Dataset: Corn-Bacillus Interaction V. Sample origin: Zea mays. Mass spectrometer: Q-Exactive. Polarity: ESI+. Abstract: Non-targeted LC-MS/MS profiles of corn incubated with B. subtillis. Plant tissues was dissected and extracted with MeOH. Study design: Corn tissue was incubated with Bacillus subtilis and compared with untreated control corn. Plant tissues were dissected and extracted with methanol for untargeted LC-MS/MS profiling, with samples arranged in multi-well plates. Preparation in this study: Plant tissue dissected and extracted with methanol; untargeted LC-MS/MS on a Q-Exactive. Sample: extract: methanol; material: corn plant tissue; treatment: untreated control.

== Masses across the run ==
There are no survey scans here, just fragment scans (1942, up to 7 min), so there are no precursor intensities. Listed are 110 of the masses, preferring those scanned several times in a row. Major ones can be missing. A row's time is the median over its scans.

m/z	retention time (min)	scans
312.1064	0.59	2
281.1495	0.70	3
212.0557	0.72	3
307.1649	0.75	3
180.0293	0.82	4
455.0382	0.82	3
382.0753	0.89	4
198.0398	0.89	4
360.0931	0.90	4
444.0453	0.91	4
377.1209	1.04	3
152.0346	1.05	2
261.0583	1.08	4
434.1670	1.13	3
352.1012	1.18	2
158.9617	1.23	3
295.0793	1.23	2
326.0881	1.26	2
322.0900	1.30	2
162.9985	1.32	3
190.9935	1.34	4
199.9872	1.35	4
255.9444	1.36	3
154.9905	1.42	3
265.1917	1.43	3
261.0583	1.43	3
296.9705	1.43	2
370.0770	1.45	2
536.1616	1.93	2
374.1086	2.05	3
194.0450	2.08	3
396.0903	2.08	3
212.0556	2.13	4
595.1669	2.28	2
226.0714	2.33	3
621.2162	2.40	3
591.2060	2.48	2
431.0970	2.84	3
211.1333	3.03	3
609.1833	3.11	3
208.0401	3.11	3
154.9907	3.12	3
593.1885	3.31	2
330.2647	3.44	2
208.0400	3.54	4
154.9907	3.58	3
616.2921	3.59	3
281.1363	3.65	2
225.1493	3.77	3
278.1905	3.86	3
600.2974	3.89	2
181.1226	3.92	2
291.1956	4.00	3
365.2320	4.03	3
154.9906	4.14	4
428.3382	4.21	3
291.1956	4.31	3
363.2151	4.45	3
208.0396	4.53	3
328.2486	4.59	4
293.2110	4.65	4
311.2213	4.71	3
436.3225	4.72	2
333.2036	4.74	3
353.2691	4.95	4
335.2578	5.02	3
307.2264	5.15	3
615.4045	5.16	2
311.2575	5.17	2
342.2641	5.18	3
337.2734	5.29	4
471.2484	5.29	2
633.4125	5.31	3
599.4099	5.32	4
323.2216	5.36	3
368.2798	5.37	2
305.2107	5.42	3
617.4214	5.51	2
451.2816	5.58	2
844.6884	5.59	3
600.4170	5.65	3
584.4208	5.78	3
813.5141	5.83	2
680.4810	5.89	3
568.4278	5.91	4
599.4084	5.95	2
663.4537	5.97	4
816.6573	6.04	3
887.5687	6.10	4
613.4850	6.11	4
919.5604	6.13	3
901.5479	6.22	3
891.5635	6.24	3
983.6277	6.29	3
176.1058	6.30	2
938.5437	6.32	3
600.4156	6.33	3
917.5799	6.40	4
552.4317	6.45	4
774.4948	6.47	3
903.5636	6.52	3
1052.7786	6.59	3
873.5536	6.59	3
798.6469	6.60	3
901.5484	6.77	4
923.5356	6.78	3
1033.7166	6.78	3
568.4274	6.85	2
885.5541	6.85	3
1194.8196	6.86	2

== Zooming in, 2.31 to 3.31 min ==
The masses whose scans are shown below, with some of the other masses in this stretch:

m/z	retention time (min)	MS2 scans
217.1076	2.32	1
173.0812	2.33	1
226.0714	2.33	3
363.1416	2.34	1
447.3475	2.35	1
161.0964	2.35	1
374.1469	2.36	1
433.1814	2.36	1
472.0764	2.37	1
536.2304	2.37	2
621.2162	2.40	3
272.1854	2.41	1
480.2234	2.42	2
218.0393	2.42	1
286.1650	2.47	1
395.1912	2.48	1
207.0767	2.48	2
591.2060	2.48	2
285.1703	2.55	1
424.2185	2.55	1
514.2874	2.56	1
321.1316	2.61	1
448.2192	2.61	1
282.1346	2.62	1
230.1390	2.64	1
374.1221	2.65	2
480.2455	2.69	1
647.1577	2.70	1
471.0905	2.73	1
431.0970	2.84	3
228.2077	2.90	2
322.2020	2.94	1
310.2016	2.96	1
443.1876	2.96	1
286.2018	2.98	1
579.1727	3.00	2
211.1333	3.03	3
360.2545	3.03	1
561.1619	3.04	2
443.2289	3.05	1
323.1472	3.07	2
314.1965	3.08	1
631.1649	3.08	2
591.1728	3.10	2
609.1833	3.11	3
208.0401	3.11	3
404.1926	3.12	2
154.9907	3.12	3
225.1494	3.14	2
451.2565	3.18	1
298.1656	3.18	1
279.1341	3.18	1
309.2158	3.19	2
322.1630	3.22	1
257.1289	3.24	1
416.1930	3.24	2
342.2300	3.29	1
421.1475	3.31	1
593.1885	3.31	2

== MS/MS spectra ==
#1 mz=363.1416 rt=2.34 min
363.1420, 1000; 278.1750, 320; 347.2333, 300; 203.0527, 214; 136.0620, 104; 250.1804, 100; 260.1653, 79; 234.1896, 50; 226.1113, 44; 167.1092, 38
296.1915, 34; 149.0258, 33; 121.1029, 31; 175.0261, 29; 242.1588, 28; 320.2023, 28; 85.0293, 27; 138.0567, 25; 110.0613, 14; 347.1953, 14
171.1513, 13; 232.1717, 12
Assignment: The ion is C17H24NaO7+. This scan alone may not settle the call.

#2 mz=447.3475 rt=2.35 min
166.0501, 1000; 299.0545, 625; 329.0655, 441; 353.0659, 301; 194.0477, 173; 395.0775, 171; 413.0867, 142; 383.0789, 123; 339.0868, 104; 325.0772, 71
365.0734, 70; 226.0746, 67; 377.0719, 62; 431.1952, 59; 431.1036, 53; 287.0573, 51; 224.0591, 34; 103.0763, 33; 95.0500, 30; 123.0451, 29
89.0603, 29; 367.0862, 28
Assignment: Tentative composition C28H47O4+. This scan alone may not settle the call. Much of the strong signal is not assigned to this ion.

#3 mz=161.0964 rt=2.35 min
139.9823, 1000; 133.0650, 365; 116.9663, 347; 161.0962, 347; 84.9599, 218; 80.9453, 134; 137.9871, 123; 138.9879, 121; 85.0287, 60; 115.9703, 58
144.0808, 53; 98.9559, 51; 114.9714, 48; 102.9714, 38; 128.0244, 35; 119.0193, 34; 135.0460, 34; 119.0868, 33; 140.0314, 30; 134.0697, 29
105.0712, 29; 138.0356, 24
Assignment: Tentative composition C11H13O+. This scan alone may not settle the call. Much of the strong signal is not assigned to this ion.

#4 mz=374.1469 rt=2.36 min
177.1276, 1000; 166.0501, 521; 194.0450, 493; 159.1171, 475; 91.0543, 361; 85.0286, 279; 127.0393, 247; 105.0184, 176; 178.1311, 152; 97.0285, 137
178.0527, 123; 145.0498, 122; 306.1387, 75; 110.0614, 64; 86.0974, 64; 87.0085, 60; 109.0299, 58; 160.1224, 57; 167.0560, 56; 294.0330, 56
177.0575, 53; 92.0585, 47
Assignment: Tentative composition C16H24NO9+. Estimated probability 0.84.
Fragment ions:
- 85.0286: C4H5O2+
- 87.0085: C3H3O3+
- 91.0543: C7H7+
- 97.0285: C5H5O2+
- 105.0184: C3H5O4+
- 127.0393: C6H7O3+
- 145.0498: C6H9O4+
- 159.1171: C12H15+
- 166.0501: C8H8NO3+
- 177.1276: C12H17O+
- 194.0450: C9H8NO4+

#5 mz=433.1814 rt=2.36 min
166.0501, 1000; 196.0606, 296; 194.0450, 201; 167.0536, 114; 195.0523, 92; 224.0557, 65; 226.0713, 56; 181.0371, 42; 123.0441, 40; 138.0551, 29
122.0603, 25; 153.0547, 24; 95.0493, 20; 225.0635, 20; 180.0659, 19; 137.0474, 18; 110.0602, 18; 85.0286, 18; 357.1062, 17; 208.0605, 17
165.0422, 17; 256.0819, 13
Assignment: Ion C18H29N2O10+, likely [M+NH4]+ of C18H25NO10; structure open. Estimated probability 0.81.
Fragment ions:
- 166.0501: C8H8NO3+
- 194.0450: C9H8NO4+
- 196.0606: C9H10NO4+
- 224.0557: C10H10NO5+
- 226.0713: C10H12NO5+

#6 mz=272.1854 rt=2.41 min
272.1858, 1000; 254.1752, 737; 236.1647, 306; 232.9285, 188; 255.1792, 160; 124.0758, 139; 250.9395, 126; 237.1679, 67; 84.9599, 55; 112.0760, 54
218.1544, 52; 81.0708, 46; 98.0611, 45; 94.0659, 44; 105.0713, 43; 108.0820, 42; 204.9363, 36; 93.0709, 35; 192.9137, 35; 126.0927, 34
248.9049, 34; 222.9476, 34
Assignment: Tentative composition C14H26NO4+. Estimated probability 0.83.
Fragment ions:
- 81.0708: C6H9+
- 93.0709: C7H9+
- 94.0659: C6H8N+
- 98.0611: C5H8NO+
- 112.0760: C6H10NO+
- 124.0758: C7H10NO+
- 218.1544: C14H20NO+ (loss of 3 H2O)
- 236.1647: C14H22NO2+ (loss of 2 H2O)
- 254.1752: C14H24NO3+ (loss of H2O)
- 272.1858: precursor

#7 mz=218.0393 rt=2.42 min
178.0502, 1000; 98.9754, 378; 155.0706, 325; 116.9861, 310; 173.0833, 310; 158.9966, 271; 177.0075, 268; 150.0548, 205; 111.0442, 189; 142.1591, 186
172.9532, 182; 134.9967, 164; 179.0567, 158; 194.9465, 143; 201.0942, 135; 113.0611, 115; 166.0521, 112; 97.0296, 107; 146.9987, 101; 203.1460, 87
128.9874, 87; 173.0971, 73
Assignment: No formula scored well. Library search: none.

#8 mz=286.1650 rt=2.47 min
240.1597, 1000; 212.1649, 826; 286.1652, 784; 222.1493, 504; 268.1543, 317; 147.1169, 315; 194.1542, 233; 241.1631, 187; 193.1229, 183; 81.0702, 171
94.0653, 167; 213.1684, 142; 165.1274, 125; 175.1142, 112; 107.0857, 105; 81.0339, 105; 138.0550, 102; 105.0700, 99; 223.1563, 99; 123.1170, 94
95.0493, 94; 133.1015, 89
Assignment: Ion C14H24NO5+, likely [M+H]+ of C14H23NO5; structure open. Estimated probability 0.94.
Fragment ions:
- 81.0339: C5H5O+
- 81.0702: C6H9+
- 94.0653: C6H8N+
- 95.0493: C6H7O+
- 105.0700: C8H9+
- 107.0857: C8H11+
- 123.1170: C9H15+
- 133.1015: C10H13+
- 138.0550: C7H8NO2+
- 147.1169: C11H15+
- 165.1274: C11H17O+
- 193.1229: C12H17O2+ (loss of C2H7NO3)
- 194.1542: C12H20NO+ (loss of C2H4O4)
- 212.1649: C12H22NO2+ (loss of C2H2O3)
- 222.1493: C13H20NO2+ (loss of CH2O2 + H2O)
- 240.1597: C13H22NO3+ (loss of CH2O2)
- 268.1543: C14H22NO4+ (loss of H2O)
- 286.1652: precursor

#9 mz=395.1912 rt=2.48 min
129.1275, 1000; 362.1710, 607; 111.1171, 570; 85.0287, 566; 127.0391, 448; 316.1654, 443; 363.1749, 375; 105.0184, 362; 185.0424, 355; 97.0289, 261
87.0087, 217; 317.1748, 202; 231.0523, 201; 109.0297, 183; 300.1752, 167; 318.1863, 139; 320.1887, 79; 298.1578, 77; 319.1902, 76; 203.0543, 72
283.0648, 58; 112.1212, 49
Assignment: Small ions: 129.1275 C8H17O+, 127.0391 C6H7O3+, 111.1171 C8H15+, 105.0184 C3H5O4+, 97.0289 C5H5O2+, 85.0287 C4H5O2+. No formula scored well. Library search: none.

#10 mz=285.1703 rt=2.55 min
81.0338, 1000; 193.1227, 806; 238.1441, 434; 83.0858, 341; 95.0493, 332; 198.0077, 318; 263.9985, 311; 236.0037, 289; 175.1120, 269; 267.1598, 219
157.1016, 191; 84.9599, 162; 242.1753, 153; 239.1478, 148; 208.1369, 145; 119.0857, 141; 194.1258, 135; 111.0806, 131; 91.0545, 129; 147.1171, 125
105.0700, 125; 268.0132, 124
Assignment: Ion C15H25O5+, likely [M+H]+ of C15H24O5; structure open. Estimated probability 0.99.
Fragment ions:
- 81.0338: C5H5O+
- 83.0858: C6H11+
- 91.0545: C7H7+
- 95.0493: C6H7O+
- 105.0700: C8H9+
- 111.0806: C7H11O+
- 119.0857: C9H11+
- 147.1171: C11H15+
- 157.1016: C12H13+
- 175.1120: C12H15O+
- 193.1227: C12H17O2+ (loss of C3H8O3)
- 267.1598: C15H23O4+ (loss of H2O)
Ranked candidates for C15H24O5 [M+H]+:
- O=C(CCCCCCCc1ccco1)OCC(O)CO (in silico) (0.11)
- none of these (0.89)

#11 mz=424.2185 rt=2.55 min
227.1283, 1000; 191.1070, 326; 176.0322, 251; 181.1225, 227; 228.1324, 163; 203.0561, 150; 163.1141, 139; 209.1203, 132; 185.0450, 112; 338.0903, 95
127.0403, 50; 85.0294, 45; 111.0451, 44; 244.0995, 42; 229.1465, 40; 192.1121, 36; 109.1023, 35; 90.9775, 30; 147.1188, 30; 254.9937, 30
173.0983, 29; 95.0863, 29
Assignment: Ion C18H34NO10+, likely [M+NH4]+ of C18H30O10; structure open. Estimated probability 0.94.
Fragment ions:
- 85.0294: C4H5O2+
- 111.0451: C6H7O2+
- 181.1225: C11H17O2+
- 185.0450: C8H9O5+
- 191.1070: C12H15O2+
- 203.0561: C8H11O6+
- 209.1203: C15H15N+•
- 227.1283: C12H19O4+

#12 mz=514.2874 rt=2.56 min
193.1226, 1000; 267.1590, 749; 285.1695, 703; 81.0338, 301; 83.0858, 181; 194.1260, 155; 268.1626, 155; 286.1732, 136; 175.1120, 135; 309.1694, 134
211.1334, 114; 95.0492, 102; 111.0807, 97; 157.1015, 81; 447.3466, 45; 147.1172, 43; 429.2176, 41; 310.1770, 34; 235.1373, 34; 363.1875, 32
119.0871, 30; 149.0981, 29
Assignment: Ion C22H44NO12+, likely [M+NH4]+ of C22H40O12; structure open. Estimated probability 0.93.
Fragment ions:
- 81.0338: C5H5O+
- 83.0858: C6H11+
- 95.0492: C6H7O+
- 111.0807: C7H11O+
- 147.1172: C11H15+
- 157.1015: C12H13+
- 175.1120: C12H15O+
- 193.1226: C12H17O2+
- 211.1334: C12H19O3+
- 267.1590: C15H23O4+

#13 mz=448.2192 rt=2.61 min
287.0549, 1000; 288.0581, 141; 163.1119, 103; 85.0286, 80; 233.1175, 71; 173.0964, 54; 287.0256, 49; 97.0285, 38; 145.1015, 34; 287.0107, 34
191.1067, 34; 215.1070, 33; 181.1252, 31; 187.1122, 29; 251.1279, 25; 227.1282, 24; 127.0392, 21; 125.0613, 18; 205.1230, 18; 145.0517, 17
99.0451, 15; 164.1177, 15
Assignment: Ion C20H34NO10+, likely [M+NH4]+ of C20H30O10; structure open. Much of the strong signal is not assigned to this ion.

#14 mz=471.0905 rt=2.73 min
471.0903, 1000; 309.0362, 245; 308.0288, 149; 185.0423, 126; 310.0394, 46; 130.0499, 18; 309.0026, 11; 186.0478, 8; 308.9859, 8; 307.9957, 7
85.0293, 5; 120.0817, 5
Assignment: The ion is C21H20NaO11+. Estimated probability 0.99. Class: Flavonoids.
Fragment ions:
- 185.0423: C6H10NaO5+
- 308.0288: C15H9NaO6+•
- 309.0362: C15H10NaO6+
- 471.0903: precursor

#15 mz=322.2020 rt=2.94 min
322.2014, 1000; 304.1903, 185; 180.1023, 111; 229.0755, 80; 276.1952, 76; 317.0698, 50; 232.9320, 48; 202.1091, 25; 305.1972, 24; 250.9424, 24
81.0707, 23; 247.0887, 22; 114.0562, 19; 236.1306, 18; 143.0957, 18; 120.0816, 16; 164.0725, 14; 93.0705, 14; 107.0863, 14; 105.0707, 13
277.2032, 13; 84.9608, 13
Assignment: The ion is C18H28NO4+. Estimated probability 0.99.
Fragment ions:
- 81.0707: C6H9+
- 93.0705: C7H9+
- 105.0707: C8H9+
- 107.0863: C8H11+
- 120.0816: C8H10N+
- 180.1023: C10H14NO2+
- 276.1952: C17H26NO2+ (loss of CH2O2)
- 304.1903: C18H26NO3+ (loss of H2O)
- 322.2014: precursor

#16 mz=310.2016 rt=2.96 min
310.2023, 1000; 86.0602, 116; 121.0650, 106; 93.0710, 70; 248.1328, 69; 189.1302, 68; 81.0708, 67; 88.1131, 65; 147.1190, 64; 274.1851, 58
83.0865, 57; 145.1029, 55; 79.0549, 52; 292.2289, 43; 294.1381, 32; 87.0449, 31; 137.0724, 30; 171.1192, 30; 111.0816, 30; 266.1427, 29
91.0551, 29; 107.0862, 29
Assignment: The ion is C17H28NO4+. Estimated probability 0.98.
Fragment ions:
- 79.0549: C6H7+
- 81.0708: C6H9+
- 83.0865: C6H11+
- 86.0602: C4H8NO+
- 87.0449: C4H7O2+
- 88.1131: C5H14N+
- 91.0551: C7H7+
- 107.0862: C8H11+
- 121.0650: C8H9O+
- 310.2023: precursor

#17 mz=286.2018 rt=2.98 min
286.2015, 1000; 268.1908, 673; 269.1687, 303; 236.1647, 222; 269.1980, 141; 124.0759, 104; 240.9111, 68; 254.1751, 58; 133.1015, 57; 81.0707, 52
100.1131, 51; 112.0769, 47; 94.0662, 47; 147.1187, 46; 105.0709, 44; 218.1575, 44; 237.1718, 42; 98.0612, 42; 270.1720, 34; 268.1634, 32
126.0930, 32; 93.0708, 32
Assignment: The ion is C15H28NO4+. Estimated probability 0.99.
Fragment ions:
- 81.0707: C6H9+
- 93.0708: C7H9+
- 94.0662: C6H8N+
- 100.1131: C6H14N+
- 105.0709: C8H9+
- 124.0759: C7H10NO+
- 133.1015: C10H13+
- 236.1647: C14H22NO2+
- 254.1751: C14H24NO3+ (loss of CH4O)
- 268.1908: C15H26NO3+ (loss of H2O)
- 286.2015: precursor

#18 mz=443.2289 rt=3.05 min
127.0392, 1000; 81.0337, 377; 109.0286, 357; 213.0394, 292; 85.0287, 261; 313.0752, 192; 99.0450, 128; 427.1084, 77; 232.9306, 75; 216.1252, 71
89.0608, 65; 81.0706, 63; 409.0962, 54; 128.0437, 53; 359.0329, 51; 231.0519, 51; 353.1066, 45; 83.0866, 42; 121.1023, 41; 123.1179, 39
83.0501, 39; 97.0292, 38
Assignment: The ion is C22H35O9+. Estimated probability 0.95.
Fragment ions:
- 81.0337: C5H5O+
- 81.0706: C6H9+
- 83.0866: C6H11+
- 85.0287: C4H5O2+
- 99.0450: C5H7O2+
- 109.0286: C6H5O2+
- 121.1023: C9H13+
- 127.0392: C6H7O3+
- 213.0394: C9H9O6+

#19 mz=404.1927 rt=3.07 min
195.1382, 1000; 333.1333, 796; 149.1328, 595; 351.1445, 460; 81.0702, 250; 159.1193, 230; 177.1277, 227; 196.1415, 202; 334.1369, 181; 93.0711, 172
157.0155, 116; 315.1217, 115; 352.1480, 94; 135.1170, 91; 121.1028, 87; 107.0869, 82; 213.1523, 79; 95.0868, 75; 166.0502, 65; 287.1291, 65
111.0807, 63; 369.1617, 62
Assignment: Ion C18H30NO9+, likely [M+NH4]+ of C18H26O9; structure open. Estimated probability 0.93.
Fragment ions:
- 81.0702: C6H9+
- 111.0807: C7H11O+
- 135.1170: C10H15+
- 149.1328: C11H17+
- 166.0502: C8H8NO3+
- 177.1277: C12H17O+
- 195.1382: C12H19O2+
- 287.1291: C17H19O4+
- 315.1217: C18H19O5+
- 333.1333: C18H21O6+
- 351.1445: C18H23O7+ (loss of 2 H2O + NH3)

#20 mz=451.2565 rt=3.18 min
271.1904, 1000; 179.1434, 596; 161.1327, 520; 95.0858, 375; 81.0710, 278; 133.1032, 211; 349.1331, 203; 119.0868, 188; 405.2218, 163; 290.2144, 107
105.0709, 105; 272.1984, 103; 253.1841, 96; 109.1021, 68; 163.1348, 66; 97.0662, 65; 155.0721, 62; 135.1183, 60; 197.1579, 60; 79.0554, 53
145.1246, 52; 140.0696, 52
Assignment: Small ions: 161.1327 C12H17+, 95.0858 C7H11+. No formula scored well. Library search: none.

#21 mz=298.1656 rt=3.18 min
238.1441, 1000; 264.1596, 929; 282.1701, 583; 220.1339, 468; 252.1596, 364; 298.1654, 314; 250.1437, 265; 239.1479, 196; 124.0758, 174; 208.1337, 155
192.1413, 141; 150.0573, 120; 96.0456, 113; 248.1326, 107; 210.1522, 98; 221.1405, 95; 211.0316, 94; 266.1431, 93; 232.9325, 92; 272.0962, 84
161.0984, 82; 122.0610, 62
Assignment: The ion is C15H24NO5+. Estimated probability 0.96.
Fragment ions:
- 122.0610: C7H8NO+
- 124.0758: C7H10NO+
- 208.1337: C12H18NO2+ (loss of C3H6O3)
- 220.1339: C13H18NO2+ (loss of C2H6O3)
- 238.1441: C13H20NO3+ (loss of C2H4O2)
- 250.1437: C14H20NO3+ (loss of CH4O2)
- 252.1596: C14H22NO3+ (loss of CH2O2)
- 298.1654: precursor

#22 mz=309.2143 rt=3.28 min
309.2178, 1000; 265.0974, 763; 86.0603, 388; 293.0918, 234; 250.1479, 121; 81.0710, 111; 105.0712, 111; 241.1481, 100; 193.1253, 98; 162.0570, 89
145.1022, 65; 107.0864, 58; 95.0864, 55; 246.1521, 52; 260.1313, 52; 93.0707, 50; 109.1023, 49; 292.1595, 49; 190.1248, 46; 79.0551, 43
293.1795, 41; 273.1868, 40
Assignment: Small ions: 107.0864 C8H11+, 95.0864 C7H11+, 93.0707 C7H9+, 86.0603 C4H8NO+, 79.0551 C6H7+. No formula scored well. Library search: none.

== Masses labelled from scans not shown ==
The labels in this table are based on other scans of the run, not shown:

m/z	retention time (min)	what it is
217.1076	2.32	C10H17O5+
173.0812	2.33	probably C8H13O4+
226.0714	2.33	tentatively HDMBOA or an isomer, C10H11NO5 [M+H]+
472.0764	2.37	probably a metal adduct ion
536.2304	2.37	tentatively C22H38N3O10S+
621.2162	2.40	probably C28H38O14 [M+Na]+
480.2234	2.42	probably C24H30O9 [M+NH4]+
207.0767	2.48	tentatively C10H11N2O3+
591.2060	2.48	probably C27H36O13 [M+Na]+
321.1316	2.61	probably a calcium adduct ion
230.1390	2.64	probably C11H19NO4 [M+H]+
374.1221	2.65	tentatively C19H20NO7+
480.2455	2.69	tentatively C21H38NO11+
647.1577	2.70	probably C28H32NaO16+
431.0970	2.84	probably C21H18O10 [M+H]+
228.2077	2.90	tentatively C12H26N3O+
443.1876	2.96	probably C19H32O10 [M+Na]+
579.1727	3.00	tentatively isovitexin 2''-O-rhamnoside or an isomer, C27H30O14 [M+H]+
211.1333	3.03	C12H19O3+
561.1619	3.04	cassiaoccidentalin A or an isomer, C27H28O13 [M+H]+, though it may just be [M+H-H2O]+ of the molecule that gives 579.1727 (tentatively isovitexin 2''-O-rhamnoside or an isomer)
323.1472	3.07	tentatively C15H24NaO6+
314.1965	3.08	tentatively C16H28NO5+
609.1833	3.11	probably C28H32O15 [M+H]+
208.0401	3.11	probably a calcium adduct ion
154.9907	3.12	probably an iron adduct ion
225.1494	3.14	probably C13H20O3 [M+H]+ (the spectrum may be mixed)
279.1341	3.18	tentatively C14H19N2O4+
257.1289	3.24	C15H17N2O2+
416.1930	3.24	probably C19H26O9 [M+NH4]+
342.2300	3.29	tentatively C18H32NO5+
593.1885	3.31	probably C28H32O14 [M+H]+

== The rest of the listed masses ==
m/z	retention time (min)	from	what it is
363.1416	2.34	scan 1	probably C17H24NaO7+
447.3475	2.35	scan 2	tentatively C28H47O4+ (the spectrum may be mixed)
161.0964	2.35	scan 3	tentatively C11H13O+ (the spectrum may be mixed)
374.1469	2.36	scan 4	tentatively C16H24NO9+
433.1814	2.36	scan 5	probably C18H25NO10 [M+NH4]+
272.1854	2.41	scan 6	tentatively C14H26NO4+
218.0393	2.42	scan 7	unknown
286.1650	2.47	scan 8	probably C14H23NO5 [M+H]+
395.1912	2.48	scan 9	unknown
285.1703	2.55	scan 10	probably C15H24O5 [M+H]+
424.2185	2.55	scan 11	probably C18H30O10 [M+NH4]+
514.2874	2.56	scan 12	probably C22H40O12 [M+NH4]+
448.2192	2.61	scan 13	probably C20H30O10 [M+NH4]+ (the spectrum may be mixed)
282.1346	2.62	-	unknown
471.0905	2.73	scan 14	C21H20NaO11+
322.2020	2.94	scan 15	C18H28NO4+
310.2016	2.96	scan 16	C17H28NO4+
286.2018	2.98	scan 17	C15H28NO4+
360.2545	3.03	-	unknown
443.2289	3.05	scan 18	C22H35O9+
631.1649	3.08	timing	probably [M+Na]+ of the molecule that gives 609.1833 (C28H32O15)
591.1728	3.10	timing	probably [M+H-H2O]+ of the molecule that gives 609.1833 (C28H32O15)
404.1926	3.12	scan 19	probably C18H26O9 [M+NH4]+
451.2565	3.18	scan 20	unknown
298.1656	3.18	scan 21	C15H24NO5+
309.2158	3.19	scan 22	unknown
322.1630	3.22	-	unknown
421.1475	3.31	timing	probably [M+Na]+ of the molecule that gives 416.1930 (C19H26O9)

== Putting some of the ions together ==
- At 3.11 min, 3 masses probably come from one molecule, C28H32O15: 609.1833 [M+H]+, 631.1649 [M+Na]+ and 591.1728 [M+H-H2O]+.
- At 3.24 min, 2 masses probably come from one molecule, C19H26O9: 416.1930 [M+NH4]+ and 421.1475 [M+Na]+.